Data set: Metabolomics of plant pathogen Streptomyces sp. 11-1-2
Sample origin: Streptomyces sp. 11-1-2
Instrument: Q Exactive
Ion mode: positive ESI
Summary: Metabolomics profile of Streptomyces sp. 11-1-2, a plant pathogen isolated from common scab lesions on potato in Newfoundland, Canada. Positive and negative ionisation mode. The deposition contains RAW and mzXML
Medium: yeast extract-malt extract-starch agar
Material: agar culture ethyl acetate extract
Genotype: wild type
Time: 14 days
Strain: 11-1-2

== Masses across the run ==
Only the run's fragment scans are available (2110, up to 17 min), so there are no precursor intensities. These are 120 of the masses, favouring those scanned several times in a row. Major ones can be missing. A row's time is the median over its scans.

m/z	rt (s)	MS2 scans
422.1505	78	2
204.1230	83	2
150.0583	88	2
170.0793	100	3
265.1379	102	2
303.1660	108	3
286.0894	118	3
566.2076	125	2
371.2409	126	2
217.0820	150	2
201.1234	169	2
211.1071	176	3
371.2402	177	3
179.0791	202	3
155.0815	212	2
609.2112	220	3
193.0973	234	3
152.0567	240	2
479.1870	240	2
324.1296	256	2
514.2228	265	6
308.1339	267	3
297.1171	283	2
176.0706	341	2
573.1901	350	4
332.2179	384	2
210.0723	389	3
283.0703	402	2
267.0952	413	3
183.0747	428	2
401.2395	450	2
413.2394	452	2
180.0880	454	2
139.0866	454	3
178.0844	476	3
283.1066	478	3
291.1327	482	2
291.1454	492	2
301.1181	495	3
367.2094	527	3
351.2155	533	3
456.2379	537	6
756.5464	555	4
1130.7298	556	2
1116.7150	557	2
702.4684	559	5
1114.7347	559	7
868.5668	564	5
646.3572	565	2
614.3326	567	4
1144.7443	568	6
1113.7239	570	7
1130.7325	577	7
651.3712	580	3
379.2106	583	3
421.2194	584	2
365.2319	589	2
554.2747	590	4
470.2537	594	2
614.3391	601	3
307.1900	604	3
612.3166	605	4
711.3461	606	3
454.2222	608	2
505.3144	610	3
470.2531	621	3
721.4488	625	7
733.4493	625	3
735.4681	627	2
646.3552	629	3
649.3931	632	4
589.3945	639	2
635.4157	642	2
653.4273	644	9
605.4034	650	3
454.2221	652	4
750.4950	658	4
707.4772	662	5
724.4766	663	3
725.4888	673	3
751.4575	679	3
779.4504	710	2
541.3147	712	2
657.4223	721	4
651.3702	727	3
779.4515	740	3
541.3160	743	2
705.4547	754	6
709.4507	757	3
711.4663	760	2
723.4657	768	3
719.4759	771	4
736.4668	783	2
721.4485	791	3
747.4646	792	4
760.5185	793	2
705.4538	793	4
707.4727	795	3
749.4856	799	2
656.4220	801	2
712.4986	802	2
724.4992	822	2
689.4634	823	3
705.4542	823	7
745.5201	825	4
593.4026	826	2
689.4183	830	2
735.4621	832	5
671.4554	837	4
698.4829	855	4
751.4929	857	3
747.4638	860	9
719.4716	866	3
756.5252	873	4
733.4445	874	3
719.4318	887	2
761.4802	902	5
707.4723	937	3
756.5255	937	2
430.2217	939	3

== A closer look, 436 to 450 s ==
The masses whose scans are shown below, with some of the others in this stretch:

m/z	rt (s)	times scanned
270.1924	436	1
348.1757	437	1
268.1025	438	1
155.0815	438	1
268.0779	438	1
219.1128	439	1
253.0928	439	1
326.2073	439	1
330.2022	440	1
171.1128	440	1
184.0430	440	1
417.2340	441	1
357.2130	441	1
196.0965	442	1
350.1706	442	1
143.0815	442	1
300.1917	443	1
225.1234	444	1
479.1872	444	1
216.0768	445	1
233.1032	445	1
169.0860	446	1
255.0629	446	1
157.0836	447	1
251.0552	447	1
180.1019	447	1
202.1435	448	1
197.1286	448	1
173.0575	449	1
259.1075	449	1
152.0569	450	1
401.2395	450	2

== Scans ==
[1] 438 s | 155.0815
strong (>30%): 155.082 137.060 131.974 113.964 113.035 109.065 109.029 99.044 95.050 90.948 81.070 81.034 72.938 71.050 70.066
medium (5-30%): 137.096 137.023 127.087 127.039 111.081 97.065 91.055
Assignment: C7H11N2O2+; most likely C7H10N2O2 as [M+H]+. No structure assigned.

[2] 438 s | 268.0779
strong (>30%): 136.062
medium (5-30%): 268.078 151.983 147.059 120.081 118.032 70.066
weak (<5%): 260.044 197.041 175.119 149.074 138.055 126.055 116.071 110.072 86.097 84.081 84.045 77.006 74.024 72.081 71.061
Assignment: Fragments with one fitting formula: 136.062 C5H6N5+.

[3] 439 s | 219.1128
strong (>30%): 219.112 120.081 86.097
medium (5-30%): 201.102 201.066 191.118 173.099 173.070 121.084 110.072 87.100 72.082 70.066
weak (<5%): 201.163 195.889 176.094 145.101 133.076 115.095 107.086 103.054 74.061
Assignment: C12H15N2O2+; most likely C12H14N2O2 as [M+H]+. No structure assigned.
Peak assignments: 70.066 C4H8N+; 72.082 C4H10N+; 74.061 C3H8NO+; 120.081 C8H10N+ loss of C4H5NO2; 133.076 C8H9N2+ loss of C4H6O2; 173.070 C10H9N2O+ loss of C2H6O; 191.118 C11H15N2O+ loss of CO; 201.102 C12H13N2O+ loss of H2O; 219.112 C12H15N2O2+ (precursor)

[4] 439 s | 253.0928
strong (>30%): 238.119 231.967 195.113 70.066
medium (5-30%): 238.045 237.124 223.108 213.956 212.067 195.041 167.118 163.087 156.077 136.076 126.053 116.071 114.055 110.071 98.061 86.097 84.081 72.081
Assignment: Fragments with one fitting formula: 156.077 C6H10N3O2+, 116.071 C5H10NO2+, 114.055 C5H8NO2+, 110.071 C5H8N3+, 98.061 C5H8NO+, 84.081 C5H10N+.

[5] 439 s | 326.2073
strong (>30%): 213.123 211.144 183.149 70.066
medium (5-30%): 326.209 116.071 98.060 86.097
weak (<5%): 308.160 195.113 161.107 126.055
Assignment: [M+H]+ of C16H27N3O4; a weak lead is Ile-Pro-Pro, CCC(C)C(N)C(=O)N1CCCC1C(=O)N1CCCC1C(=O)O or something close to it. Likely class: Polypeptides.
Peak assignments: 70.066 C4H8N+; 86.097 C5H12N+; 98.060 C5H8NO+; 116.071 C5H10NO2+; 183.149 C10H19N2O+; 211.144 C11H19N2O2+; 213.123 C10H17N2O3+; 326.209 C16H28N3O4+ (precursor)

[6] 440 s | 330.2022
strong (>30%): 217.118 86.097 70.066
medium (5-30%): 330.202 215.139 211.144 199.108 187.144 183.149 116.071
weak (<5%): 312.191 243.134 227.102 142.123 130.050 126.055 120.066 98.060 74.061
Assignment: [M+H]+ of C15H27N3O5; a weak lead is Ile-Pro-Thr, CCC(C)C(N)C(=O)N1CCCC1C(=O)NC(C(=O)O)C(C)O or something close to it. Likely class: Carboxylic acids and derivatives.
Peak assignments: 70.066 C4H8N+; 86.097 C5H12N+; 116.071 C5H10NO2+; 142.123 C8H16NO+; 183.149 C10H19N2O+; 187.144 C9H19N2O2+; 199.108 C9H15N2O3+; 211.144 C11H19N2O2+; 215.139 C10H19N2O3+; 217.118 C9H17N2O4+; 330.202 C15H28N3O5+ (precursor)

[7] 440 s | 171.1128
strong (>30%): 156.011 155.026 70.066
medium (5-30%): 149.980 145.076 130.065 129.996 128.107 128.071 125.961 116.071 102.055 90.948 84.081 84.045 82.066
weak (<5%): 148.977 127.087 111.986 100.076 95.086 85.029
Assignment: Ion formula probably C8H15N2O2+. Much of the strong signal is not assigned to this ion.

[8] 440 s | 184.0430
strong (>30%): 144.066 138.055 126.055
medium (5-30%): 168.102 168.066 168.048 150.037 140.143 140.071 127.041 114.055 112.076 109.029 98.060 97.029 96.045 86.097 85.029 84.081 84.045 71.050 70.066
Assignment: Fragments with one fitting formula: 138.055 C7H8NO2+, 126.055 C6H8NO2+, 112.076 C6H10NO+, 109.029 C6H5O2+, 98.060 C5H8NO+, 97.029 C5H5O2+, 96.045 C5H6NO+, 85.029 C4H5O2+.

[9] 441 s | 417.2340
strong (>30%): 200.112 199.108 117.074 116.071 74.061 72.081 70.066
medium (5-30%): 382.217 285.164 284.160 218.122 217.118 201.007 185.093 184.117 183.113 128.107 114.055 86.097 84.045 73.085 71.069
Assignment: Ion formula probably C18H33N4O7+.
Peak assignments: 70.066 C4H8N+; 72.081 C4H10N+; 74.061 C3H8NO+; 84.045 C4H6NO+; 86.097 C5H12N+; 114.055 C5H8NO2+; 116.071 C5H10NO2+; 128.107 C7H14NO+; 183.113 C9H15N2O2+; 185.093 C8H13N2O3+; 199.108 C9H15N2O3+; 217.118 C9H17N2O4+; 284.160 C13H22N3O4+

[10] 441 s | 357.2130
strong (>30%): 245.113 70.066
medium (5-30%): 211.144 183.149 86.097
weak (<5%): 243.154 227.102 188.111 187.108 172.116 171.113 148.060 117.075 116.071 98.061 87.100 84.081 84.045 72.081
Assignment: C16H29N4O5+; most likely C16H28N4O5 as [M+H]+. No structure assigned.
Peak assignments: 70.066 C4H8N+; 86.097 C5H12N+; 116.071 C5H10NO2+; 183.149 C10H19N2O+; 211.144 C11H19N2O2+; 245.113 C10H17N2O5+

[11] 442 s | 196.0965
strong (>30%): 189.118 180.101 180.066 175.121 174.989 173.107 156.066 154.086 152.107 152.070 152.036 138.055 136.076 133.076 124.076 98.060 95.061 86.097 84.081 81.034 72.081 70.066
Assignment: Ion formula probably C10H14NO3+.
Peak assignments: 70.066 C4H8N+; 72.081 C4H10N+; 81.034 C5H5O+; 84.081 C5H10N+; 98.060 C5H8NO+ loss of C5H6O2; 124.076 C7H10NO+ loss of C3H4O2; 136.076 C8H10NO+ loss of C2H4O2; 138.055 C7H8NO2+ loss of C3H6O; 152.070 C8H10NO2+ loss of C2H4O; 152.107 C9H14NO+ loss of CO2; 154.086 C8H12NO2+ loss of C2H2O; 156.066 C7H10NO3+ loss of C3H4; 180.066 C9H10NO3+ loss of CH4

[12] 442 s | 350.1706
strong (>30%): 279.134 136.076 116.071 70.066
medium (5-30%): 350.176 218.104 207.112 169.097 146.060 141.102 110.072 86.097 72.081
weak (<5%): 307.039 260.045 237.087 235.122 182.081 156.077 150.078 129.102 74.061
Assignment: Fragments with one fitting formula: 169.097 C8H13N2O2+, 141.102 C7H13N2O+, 136.076 C8H10NO+, 116.071 C5H10NO2+, 110.072 C5H8N3+.

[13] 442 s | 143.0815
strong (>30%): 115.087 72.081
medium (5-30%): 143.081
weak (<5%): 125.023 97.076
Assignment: C6H11N2O2+; most likely C6H10N2O2 as [M+H]+. No structure assigned.
Peak assignments: 72.081 C4H10N+ loss of C2HNO2; 115.087 C5H11N2O+ loss of CO; 143.081 C6H11N2O2+ (precursor)

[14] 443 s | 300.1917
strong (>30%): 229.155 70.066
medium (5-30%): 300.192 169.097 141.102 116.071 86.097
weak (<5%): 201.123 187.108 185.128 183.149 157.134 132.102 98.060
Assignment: C14H26N3O4+; most likely C14H25N3O4 as [M+H]+. No structure assigned.
Peak assignments: 70.066 C4H8N+; 86.097 C5H12N+; 116.071 C5H10NO2+; 141.102 C7H13N2O+; 169.097 C8H13N2O2+; 229.155 C11H21N2O3+ loss of C3H5NO; 300.192 C14H26N3O4+ (precursor)
Chance of each structure for C14H25N3O4 [M+H]+: Ala-Pro-Ile, CCC(C)C(NC(=O)C1CCCN1C(=O)C(C)N)C(=O)O 48%; Ala-Pro-Leu, CC(C)CC(NC(=O)C1CCCN1C(=O)C(C)N)C(=O)O 12%; not listed 40%

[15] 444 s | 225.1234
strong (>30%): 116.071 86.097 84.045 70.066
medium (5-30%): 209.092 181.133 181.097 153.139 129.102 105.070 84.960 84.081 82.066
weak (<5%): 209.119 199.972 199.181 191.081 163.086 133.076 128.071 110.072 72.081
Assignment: Ion formula C11H17N2O3+; adduct and structure open. Likely class: Carboxylic acids and derivatives.
Peak assignments: 70.066 C4H8N+; 82.066 C5H8N+; 84.045 C4H6NO+; 84.081 C5H10N+; 86.097 C5H12N+; 105.070 C8H9+; 116.071 C5H10NO2+; 129.102 C6H13N2O+ loss of C5H4O2; 153.139 C9H17N2+ loss of C2O3; 181.097 C9H13N2O2+ loss of C2H4O; 181.133 C10H17N2O+ loss of CO2; 191.081 C10H11N2O2+; 209.092 C10H13N2O3+ loss of CH4

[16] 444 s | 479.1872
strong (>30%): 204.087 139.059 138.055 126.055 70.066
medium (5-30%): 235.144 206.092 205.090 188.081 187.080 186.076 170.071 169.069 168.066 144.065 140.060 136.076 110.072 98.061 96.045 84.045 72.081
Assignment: Likely (NAG)(NAM)-None, CC(=O)NC1C(OC2C(CO)OC(O)C(NC(C)=O)C2OC(C)C(=O)O)OC(CO)C(O)C1O or a close isomer (C19H32N2O13, [M+H-H2O]+). Likely class: Organooxygen compounds.
Peak assignments: 70.066 C4H8N+; 72.081 C4H10N+; 84.045 C4H6NO+; 96.045 C5H6NO+; 98.061 C5H8NO+; 126.055 C6H8NO2+; 136.076 C8H10NO+; 138.055 C7H8NO2+; 144.065 C6H10NO3+; 168.066 C8H10NO3+; 186.076 C8H12NO4+; 204.087 C8H14NO5+; 235.144 C13H19N2O2+
Chance of each structure: (NAG)(NAM)-None, CC(=O)NC1C(OC2C(CO)OC(O)C(NC(C)=O)C2OC(C)C(=O)O)OC(CO)C(O)C1O as [M+H-H2O]+ 7%; (NAG)(anNAM)-None, CC(=O)NC1C(OC2C3COC(O3)C(NC(C)=O)C2OC(C)C(=O)O)OC(CO)C(O)C1O as [M+H]+ 4%; not listed 89%

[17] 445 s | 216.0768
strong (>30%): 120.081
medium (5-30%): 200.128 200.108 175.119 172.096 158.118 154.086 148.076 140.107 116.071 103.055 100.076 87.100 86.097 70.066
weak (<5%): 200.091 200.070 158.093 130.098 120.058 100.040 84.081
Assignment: Formula candidates: C11H10N3O2+, score 0.52. Under C11H10N3O2+: assigned ions: 148.076 C9H10NO+, 120.081 C8H10N+, 103.055 C8H7+, 100.040 C4H6NO2+.

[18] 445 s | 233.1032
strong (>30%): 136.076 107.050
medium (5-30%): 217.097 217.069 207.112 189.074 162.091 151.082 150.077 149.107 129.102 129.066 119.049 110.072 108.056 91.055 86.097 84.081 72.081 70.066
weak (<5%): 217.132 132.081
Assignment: Formula candidates: C11H13N4O2+, score 0.86. The first would be C11H12N4O2 as [M+H]+. Under C11H13N4O2+: fragments: 162.091 C10H12NO+, 149.107 C9H13N2+, 136.076 C8H10NO+, 132.081 C9H10N+, 129.066 C5H9N2O2+, 119.049 C8H7O+, 110.072 C5H8N3+, 108.056 C5H6N3+, 107.050 C7H7O+, 91.055 C7H7+, 84.081 C5H10N+, 70.066 C4H8N+.

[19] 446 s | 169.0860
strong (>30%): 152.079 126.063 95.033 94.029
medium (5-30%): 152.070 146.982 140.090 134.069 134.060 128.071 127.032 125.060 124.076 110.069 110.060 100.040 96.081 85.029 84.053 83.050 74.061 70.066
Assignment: Fragments with one fitting formula: 128.071 C6H10NO2+, 125.060 C7H9O2+, 124.076 C7H10NO+, 110.060 C6H8NO+, 100.040 C4H6NO2+, 96.081 C6H10N+, 94.029 C5H4NO+, 85.029 C4H5O2+, 83.050 C5H7O+.

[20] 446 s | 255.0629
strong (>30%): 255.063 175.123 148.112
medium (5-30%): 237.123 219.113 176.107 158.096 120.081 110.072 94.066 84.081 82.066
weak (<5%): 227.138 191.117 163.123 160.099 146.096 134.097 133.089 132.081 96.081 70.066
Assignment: Fragments with one fitting formula: 120.081 C8H10N+, 110.072 C5H8N3+, 94.066 C6H8N+, 84.081 C5H10N+, 82.066 C5H8N+.

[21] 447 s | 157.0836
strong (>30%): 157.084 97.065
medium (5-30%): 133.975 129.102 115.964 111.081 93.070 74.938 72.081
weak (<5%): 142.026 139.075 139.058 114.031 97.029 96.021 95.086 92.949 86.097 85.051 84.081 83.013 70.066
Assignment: Fragments with one fitting formula: 97.029 C5H5O2+, 83.013 C4H3O2+.

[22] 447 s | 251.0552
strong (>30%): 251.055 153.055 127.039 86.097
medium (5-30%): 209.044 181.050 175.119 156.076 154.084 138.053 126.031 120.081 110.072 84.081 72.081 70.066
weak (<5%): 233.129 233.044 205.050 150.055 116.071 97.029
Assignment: Fragments with one fitting formula: 153.055 C8H9O3+, 127.039 C6H7O3+, 110.072 C5H8N3+.

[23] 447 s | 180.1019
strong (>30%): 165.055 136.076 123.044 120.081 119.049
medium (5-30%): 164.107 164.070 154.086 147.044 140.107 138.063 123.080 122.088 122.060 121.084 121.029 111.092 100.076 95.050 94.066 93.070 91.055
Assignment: C10H14NO2+; most likely C10H13NO2 as [M+H]+. No structure assigned.
Peak assignments: 91.055 C7H7+ loss of C3H7NO2; 93.070 C7H9+ loss of C3H5NO2; 94.066 C6H8N+ loss of C4H6O2; 95.050 C6H7O+ loss of C4H7NO; 100.076 C5H10NO+ loss of C5H4O; 119.049 C8H7O+ loss of C2H7NO; 120.081 C8H10N+ loss of C2H4O2; 121.029 C7H5O2+ loss of C3H9N; 122.060 C7H8NO+ loss of C3H6O; 123.044 C7H7O2+ loss of C3H7N; 123.080 C8H11O+ loss of C2H3NO; 136.076 C8H10NO+ loss of C2H4O; 154.086 C8H12NO2+ loss of C2H2

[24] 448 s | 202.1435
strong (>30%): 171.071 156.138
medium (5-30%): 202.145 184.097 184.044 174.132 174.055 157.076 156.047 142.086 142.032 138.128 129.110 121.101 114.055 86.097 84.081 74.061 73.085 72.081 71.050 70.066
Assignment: Ion formula C10H20NO3+; adduct and structure open. Likely class: Carboxylic acids and derivatives.
Peak assignments: 70.066 C4H8N+; 71.050 C4H7O+; 72.081 C4H10N+; 74.061 C3H8NO+; 84.081 C5H10N+; 86.097 C5H12N+; 114.055 C5H8NO2+ loss of C5H12O; 121.101 C9H13+; 138.128 C9H16N+ loss of CH2O2 + H2O; 142.086 C7H12NO2+ loss of C3H8O; 156.138 C9H18NO+ loss of CH2O2; 202.145 C10H20NO3+ (precursor)

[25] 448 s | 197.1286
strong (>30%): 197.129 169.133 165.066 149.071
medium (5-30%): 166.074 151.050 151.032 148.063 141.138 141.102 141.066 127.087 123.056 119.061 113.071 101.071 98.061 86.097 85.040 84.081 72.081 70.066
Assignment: Ion formula C10H17N2O2+; adduct and structure open.
Peak assignments: 70.066 C4H8N+; 72.081 C4H10N+; 84.081 C5H10N+; 85.040 C3H5N2O+; 86.097 C5H12N+; 98.061 C5H8NO+ loss of C5H9NO; 101.071 C4H9N2O+ loss of C6H8O; 113.071 C5H9N2O+ loss of C5H8O; 119.061 C7H7N2+; 123.056 C6H7N2O+ loss of C4H10O; 127.087 C6H11N2O+ loss of C4H6O; 141.066 C6H9N2O2+ loss of C4H8; 141.102 C7H13N2O+ loss of C3H4O; 141.138 C8H17N2+ loss of C2O2; 149.071 C8H9N2O+; 169.133 C9H17N2O+ loss of CO; 197.129 C10H17N2O2+ (precursor)

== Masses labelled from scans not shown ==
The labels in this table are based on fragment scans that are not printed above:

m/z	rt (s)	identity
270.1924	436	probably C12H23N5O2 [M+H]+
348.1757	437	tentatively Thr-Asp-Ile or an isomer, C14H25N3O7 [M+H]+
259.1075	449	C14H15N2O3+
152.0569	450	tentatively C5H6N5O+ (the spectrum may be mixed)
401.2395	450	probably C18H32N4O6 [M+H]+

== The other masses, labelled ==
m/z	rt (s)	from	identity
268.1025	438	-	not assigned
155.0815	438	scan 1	probably C7H10N2O2 [M+H]+
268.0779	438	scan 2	not assigned
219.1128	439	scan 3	probably C12H14N2O2 [M+H]+
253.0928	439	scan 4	not assigned
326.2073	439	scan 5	tentatively Ile-Pro-Pro or an isomer, C16H27N3O4 [M+H]+
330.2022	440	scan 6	tentatively Ile-Pro-Thr or an isomer, C15H27N3O5 [M+H]+
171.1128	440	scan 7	tentatively C8H15N2O2+ (the spectrum may be mixed)
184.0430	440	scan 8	not assigned
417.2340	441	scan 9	tentatively C18H33N4O7+
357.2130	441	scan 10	probably C16H28N4O5 [M+H]+
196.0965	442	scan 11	tentatively C10H14NO3+
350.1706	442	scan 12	not assigned
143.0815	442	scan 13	probably C6H10N2O2 [M+H]+
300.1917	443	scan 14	probably C14H25N3O4 [M+H]+
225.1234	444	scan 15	C11H17N2O3+
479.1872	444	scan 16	likely (NAG)(NAM)-None or an isomer, C19H32N2O13 [M+H-H2O]+
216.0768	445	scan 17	not assigned
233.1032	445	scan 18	not assigned
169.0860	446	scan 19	not assigned
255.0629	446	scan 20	not assigned
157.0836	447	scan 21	not assigned
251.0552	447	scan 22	not assigned
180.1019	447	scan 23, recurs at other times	probably C10H13NO2 [M+H]+ (perhaps background, or a peak's tail)
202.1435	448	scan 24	C10H20NO3+
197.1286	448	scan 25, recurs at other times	C10H17N2O2+ (perhaps background, or a peak's tail)
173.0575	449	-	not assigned